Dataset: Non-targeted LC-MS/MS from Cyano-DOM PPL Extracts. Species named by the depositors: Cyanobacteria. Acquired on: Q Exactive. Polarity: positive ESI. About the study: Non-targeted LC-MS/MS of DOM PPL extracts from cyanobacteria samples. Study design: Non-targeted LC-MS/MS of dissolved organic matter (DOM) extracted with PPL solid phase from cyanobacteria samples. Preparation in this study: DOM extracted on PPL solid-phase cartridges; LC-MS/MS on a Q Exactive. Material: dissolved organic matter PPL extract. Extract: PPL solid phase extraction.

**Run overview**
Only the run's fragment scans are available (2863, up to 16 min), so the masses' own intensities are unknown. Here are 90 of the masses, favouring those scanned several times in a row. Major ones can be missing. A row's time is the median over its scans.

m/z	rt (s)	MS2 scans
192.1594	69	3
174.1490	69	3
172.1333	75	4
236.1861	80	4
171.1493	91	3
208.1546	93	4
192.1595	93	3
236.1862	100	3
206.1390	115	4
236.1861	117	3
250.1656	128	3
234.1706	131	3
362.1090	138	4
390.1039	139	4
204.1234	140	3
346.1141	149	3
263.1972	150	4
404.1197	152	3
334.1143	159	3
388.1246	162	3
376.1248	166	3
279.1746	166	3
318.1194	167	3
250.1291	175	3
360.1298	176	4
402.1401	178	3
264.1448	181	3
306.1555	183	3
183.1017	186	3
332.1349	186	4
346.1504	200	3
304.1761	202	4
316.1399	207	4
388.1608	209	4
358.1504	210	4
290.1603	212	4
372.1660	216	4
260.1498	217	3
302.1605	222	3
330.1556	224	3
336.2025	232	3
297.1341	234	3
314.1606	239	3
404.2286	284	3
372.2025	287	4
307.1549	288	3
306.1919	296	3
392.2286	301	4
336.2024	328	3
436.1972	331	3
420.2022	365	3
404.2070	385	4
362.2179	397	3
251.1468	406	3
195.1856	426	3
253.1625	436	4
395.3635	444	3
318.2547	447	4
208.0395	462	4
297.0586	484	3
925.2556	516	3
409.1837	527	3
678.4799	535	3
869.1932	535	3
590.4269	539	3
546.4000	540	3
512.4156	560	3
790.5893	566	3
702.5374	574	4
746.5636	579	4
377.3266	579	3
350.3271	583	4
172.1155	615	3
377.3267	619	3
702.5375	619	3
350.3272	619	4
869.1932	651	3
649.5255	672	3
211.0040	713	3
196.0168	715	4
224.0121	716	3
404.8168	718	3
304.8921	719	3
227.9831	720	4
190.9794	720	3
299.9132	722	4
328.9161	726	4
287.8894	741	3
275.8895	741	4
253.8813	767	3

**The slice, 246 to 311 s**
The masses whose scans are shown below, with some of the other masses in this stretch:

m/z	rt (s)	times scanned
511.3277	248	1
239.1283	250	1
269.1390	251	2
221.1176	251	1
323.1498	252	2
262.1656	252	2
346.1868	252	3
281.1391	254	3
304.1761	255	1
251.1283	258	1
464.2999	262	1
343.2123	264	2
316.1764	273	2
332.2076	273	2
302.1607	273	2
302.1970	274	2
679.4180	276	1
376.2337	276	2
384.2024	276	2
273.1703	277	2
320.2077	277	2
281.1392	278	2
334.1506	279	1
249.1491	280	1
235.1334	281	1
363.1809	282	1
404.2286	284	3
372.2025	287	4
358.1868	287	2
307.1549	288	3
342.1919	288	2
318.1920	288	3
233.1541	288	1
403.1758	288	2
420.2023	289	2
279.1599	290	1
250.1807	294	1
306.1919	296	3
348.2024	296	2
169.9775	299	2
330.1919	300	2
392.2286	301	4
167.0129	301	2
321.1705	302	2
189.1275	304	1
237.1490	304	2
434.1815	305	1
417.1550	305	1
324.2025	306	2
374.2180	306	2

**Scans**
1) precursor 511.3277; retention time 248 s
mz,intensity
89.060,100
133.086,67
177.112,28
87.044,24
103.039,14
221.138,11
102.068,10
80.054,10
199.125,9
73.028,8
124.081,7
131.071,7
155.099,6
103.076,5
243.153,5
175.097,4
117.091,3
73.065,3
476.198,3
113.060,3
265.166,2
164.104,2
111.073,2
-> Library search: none. Ranked ion formulas (unconfirmed): C28H47O8+, score 0.54. By mass alone: 131.071 C6H11O3+, 103.039 C4H7O3+, 89.060 C4H9O2+, 87.044 C4H7O2+, 73.028 C3H5O2+. Commonly read as 89.060 (polyethylene glycol unit), though other structures fit.

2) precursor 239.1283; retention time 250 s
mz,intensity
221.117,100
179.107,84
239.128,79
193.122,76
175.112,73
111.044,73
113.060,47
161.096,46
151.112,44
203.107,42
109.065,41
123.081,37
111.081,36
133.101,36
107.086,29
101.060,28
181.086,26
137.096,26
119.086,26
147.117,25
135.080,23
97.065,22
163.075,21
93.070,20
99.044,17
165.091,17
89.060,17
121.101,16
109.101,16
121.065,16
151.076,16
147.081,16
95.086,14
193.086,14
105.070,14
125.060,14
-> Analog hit: artemisinin | CC1CCC2C(C)C(=O)OC3OC4(C)CCC1C32OO4 | [M+H-H2O]+ | delta -26.0157 | -C2H2. 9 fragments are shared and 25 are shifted. Ion formula C13H19O4+. The link is tentative.

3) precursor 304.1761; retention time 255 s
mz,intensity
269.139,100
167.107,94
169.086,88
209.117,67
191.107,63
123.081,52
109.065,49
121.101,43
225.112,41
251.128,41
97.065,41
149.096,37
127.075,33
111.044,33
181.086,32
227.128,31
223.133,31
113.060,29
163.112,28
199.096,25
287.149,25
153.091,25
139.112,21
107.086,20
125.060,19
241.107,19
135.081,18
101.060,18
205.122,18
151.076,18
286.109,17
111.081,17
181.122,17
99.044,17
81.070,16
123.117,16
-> Likely CCC(C)(C(=O)CC1C(=O)OC(C)(O)C1C)C(=O)OC or a close isomer (C14H22O6, [M+NH4]+).
Chance of each structure for C14H22O6 [M+NH4]+:
CCC(C)(C(=O)CC1C(=O)OC(C)(O)C1C)C(=O)OC (0.11)
not listed (0.89)

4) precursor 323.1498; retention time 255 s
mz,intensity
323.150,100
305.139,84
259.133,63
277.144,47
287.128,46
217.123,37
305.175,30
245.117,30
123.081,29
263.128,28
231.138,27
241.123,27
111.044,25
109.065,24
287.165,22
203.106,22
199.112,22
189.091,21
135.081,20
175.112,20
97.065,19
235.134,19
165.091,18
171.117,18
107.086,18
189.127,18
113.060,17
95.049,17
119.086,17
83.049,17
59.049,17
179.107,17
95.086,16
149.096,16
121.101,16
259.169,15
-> Level 3: related to the [M+H-H2O]+ ion of artemisinin, CC1CCC2C(C)C(=O)OC3OC4(C)CCC1C32OO4, with +C2H2O2 (+58.0055 Da). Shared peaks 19, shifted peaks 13. Ion formula C17H23O6+. The scaffold is a hypothesis.

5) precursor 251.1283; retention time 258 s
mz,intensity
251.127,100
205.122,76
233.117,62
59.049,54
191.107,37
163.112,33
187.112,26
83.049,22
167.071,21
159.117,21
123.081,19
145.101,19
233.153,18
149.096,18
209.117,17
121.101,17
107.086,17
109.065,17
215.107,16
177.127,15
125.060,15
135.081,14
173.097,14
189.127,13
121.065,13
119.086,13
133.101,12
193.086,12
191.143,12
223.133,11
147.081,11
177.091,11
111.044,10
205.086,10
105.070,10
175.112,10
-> Elutes with scan 3, and the two masses fit one molecule, C14H22O6, as [M+NH4]+ there and [M+H-2H2O]+ here. That would make the ion C14H19O4+.

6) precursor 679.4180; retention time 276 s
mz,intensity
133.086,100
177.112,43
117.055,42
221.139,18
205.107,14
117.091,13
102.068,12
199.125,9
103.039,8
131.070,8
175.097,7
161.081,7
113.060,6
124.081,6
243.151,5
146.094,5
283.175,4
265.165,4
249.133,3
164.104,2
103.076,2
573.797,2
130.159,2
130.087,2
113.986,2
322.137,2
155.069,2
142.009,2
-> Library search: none. Ranked ion formulas (unconfirmed): C34H64O11P+, score 0.18. By mass alone: 117.055 C5H9O3+, 103.039 C4H7O3+.

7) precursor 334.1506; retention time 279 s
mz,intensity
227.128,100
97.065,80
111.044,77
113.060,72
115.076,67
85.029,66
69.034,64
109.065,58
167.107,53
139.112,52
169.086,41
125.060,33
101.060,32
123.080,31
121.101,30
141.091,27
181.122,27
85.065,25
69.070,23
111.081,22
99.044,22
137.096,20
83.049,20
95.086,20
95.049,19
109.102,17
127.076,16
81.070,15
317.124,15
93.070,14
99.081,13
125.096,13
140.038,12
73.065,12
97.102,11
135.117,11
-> Likely formula C14H20O8 ([M+NH4]+, ion C14H24NO8+).

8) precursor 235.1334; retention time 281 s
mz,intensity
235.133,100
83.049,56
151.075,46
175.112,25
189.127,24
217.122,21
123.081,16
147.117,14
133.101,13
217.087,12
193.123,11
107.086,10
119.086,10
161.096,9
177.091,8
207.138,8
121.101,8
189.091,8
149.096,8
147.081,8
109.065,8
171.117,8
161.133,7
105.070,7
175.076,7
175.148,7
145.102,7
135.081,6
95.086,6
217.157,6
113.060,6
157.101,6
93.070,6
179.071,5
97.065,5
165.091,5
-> Ion formula C14H19O3+; adduct and structure open.

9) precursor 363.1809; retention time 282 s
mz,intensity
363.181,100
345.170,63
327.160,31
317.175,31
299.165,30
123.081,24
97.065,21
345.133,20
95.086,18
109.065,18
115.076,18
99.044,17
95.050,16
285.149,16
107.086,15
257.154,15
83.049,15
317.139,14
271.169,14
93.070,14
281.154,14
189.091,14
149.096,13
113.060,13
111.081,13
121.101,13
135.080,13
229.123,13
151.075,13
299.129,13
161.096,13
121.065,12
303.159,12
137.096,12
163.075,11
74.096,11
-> Ion formula C20H27O6+; adduct and structure open.

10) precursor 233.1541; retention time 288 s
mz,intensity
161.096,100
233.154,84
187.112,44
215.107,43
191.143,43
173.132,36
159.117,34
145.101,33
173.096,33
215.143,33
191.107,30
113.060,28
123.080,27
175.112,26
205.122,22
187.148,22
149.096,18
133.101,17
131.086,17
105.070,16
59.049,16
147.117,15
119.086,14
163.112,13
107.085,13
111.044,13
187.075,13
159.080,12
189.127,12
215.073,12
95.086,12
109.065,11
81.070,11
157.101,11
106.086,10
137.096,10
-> Ion formula C15H21O2+; adduct and structure open.

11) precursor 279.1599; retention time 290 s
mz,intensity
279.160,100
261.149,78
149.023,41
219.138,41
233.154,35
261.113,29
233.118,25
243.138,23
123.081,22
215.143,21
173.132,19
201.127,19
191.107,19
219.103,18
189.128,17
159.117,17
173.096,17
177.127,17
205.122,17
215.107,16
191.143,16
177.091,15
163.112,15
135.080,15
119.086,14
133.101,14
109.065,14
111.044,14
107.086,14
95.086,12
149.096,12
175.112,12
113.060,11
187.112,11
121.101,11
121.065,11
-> Ion formula C16H23O4+; adduct and structure open.

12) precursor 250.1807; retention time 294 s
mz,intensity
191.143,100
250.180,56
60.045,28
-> Ion formula C15H24NO2+; adduct and structure open.

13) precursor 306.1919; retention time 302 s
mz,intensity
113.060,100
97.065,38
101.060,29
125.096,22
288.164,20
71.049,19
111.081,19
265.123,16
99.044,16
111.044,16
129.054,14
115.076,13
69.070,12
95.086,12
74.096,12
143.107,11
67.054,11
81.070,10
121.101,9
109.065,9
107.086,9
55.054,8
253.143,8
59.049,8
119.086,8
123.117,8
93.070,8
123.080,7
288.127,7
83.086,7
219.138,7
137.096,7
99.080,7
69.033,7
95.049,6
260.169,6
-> Likely formula C14H24O6 ([M+NH4]+, ion C14H28NO6+). This scan alone may not settle the call.
Chance of each structure for C14H24O6 [M+NH4]+:
Mono(2-ethyl-5-carboxypentyl) adipate, CCC(CCCC(=O)O)COC(=O)CCCCC(=O)O (0.09)
2-hydroxy-2-(4-hydroxyheptyl)-1,3-dioxonane-4,9-dione, CCCC(O)CCCC1(O)OC(=O)CCCCC(=O)O1 (0.03)
not listed (0.88)

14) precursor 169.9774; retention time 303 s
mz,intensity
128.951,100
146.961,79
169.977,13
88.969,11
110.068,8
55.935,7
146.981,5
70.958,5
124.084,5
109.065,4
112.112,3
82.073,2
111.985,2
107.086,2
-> Reads as inorganic or metal-containing ion.

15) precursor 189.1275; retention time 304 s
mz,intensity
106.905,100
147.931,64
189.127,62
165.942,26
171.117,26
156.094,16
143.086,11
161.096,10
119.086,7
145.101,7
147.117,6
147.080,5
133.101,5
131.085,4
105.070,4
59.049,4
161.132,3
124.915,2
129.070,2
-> Ion formula probably C13H17O+. Some main peaks are unassigned, so the spectrum may be mixed.

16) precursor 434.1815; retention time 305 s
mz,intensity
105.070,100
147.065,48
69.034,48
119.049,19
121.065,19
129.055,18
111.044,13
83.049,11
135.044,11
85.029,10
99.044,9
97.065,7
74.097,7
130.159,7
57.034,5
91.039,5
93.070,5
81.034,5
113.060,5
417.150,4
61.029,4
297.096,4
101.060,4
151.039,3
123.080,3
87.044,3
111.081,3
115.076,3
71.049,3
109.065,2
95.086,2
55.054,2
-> Likely formula C22H24O8 ([M+NH4]+, ion C22H28NO8+).

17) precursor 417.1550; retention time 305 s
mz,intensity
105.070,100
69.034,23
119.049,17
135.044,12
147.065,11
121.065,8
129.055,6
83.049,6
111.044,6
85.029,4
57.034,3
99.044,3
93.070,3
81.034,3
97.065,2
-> Comes out with scan 16, and together they fit one molecule, C22H24O8, as [M+NH4]+ there and [M+H]+ here. That would make the ion C22H25O8+.

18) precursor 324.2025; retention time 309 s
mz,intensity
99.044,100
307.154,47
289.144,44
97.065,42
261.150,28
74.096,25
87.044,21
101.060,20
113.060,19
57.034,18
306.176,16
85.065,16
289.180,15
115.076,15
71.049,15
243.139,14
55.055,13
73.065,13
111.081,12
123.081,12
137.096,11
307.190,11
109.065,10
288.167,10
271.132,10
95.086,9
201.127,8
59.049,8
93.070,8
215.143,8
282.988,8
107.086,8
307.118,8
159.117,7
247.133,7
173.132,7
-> Ion formula C14H30NO7+; adduct and structure open.

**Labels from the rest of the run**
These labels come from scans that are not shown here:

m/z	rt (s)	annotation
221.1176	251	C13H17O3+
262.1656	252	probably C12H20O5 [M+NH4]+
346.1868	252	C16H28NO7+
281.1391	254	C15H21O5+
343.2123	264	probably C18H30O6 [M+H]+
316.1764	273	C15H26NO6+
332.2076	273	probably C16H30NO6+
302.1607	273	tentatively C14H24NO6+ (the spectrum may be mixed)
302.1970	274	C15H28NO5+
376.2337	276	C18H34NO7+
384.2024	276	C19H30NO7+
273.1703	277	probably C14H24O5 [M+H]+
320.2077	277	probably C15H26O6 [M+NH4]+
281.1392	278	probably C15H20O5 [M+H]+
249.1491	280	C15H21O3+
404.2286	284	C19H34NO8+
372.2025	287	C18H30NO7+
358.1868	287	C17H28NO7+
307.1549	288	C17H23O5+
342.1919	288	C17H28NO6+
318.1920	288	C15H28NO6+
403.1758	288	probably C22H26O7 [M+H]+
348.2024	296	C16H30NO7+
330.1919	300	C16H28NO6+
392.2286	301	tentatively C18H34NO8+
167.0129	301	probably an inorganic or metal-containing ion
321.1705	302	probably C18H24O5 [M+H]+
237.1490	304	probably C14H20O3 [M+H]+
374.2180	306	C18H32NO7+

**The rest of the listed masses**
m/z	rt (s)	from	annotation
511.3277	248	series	likely a PEG-type polymer or detergent, one of a series with steps of C2H4O
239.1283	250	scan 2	C13H19O4+
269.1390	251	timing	probably [M+H-H2O]+ of the molecule that gives 304.1761 (likely CCC(C)(C(=O)CC1C(=O)OC(C)(O)C1C)C(=O)OC or an isomer)
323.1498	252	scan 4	C17H23O6+
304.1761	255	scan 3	likely CCC(C)(C(=O)CC1C(=O)OC(C)(O)C1C)C(=O)OC or an isomer, C14H22O6 [M+NH4]+
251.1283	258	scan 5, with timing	probably [M+H-2H2O]+ of the molecule that gives 304.1761 (likely CCC(C)(C(=O)CC1C(=O)OC(C)(O)C1C)C(=O)OC or an isomer)
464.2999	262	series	likely a PEG-type polymer or detergent, one of a series with steps of C2H4O
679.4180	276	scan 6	unassigned
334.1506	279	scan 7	probably C14H20O8 [M+NH4]+
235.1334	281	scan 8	C14H19O3+
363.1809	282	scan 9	C20H27O6+
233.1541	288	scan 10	C15H21O2+
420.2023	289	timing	probably [M+NH4]+ of the molecule that gives 403.1758 (C22H26O7)
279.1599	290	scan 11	C16H23O4+
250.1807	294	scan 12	C15H24NO2+
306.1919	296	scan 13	probably C14H24O6 [M+NH4]+
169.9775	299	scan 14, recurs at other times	probably an inorganic or metal-containing ion (perhaps background, or a peak's tail)
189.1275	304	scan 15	tentatively C13H17O+ (the spectrum may be mixed)
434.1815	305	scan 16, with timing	probably [M+NH4]+ of the molecule that gives 417.1550 (C22H24O8)
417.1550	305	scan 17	probably C22H24O8 [M+H]+
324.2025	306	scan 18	C14H30NO7+

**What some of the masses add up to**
- At 255 s, 3 masses probably come from one molecule, likely CCC(C)(C(=O)CC1C(=O)OC(C)(O)C1C)C(=O)OC or an isomer (C14H22O6): 304.1761 [M+NH4]+, 269.1390 [M+H-H2O]+ and 251.1283 [M+H-2H2O]+.
- At 288 s, 2 masses probably come from one molecule, C22H26O7: 403.1758 [M+H]+ and 420.2023 [M+NH4]+.
- At 305 s, 2 masses probably come from one molecule, C22H24O8: 417.1550 [M+H]+ and 434.1815 [M+NH4]+.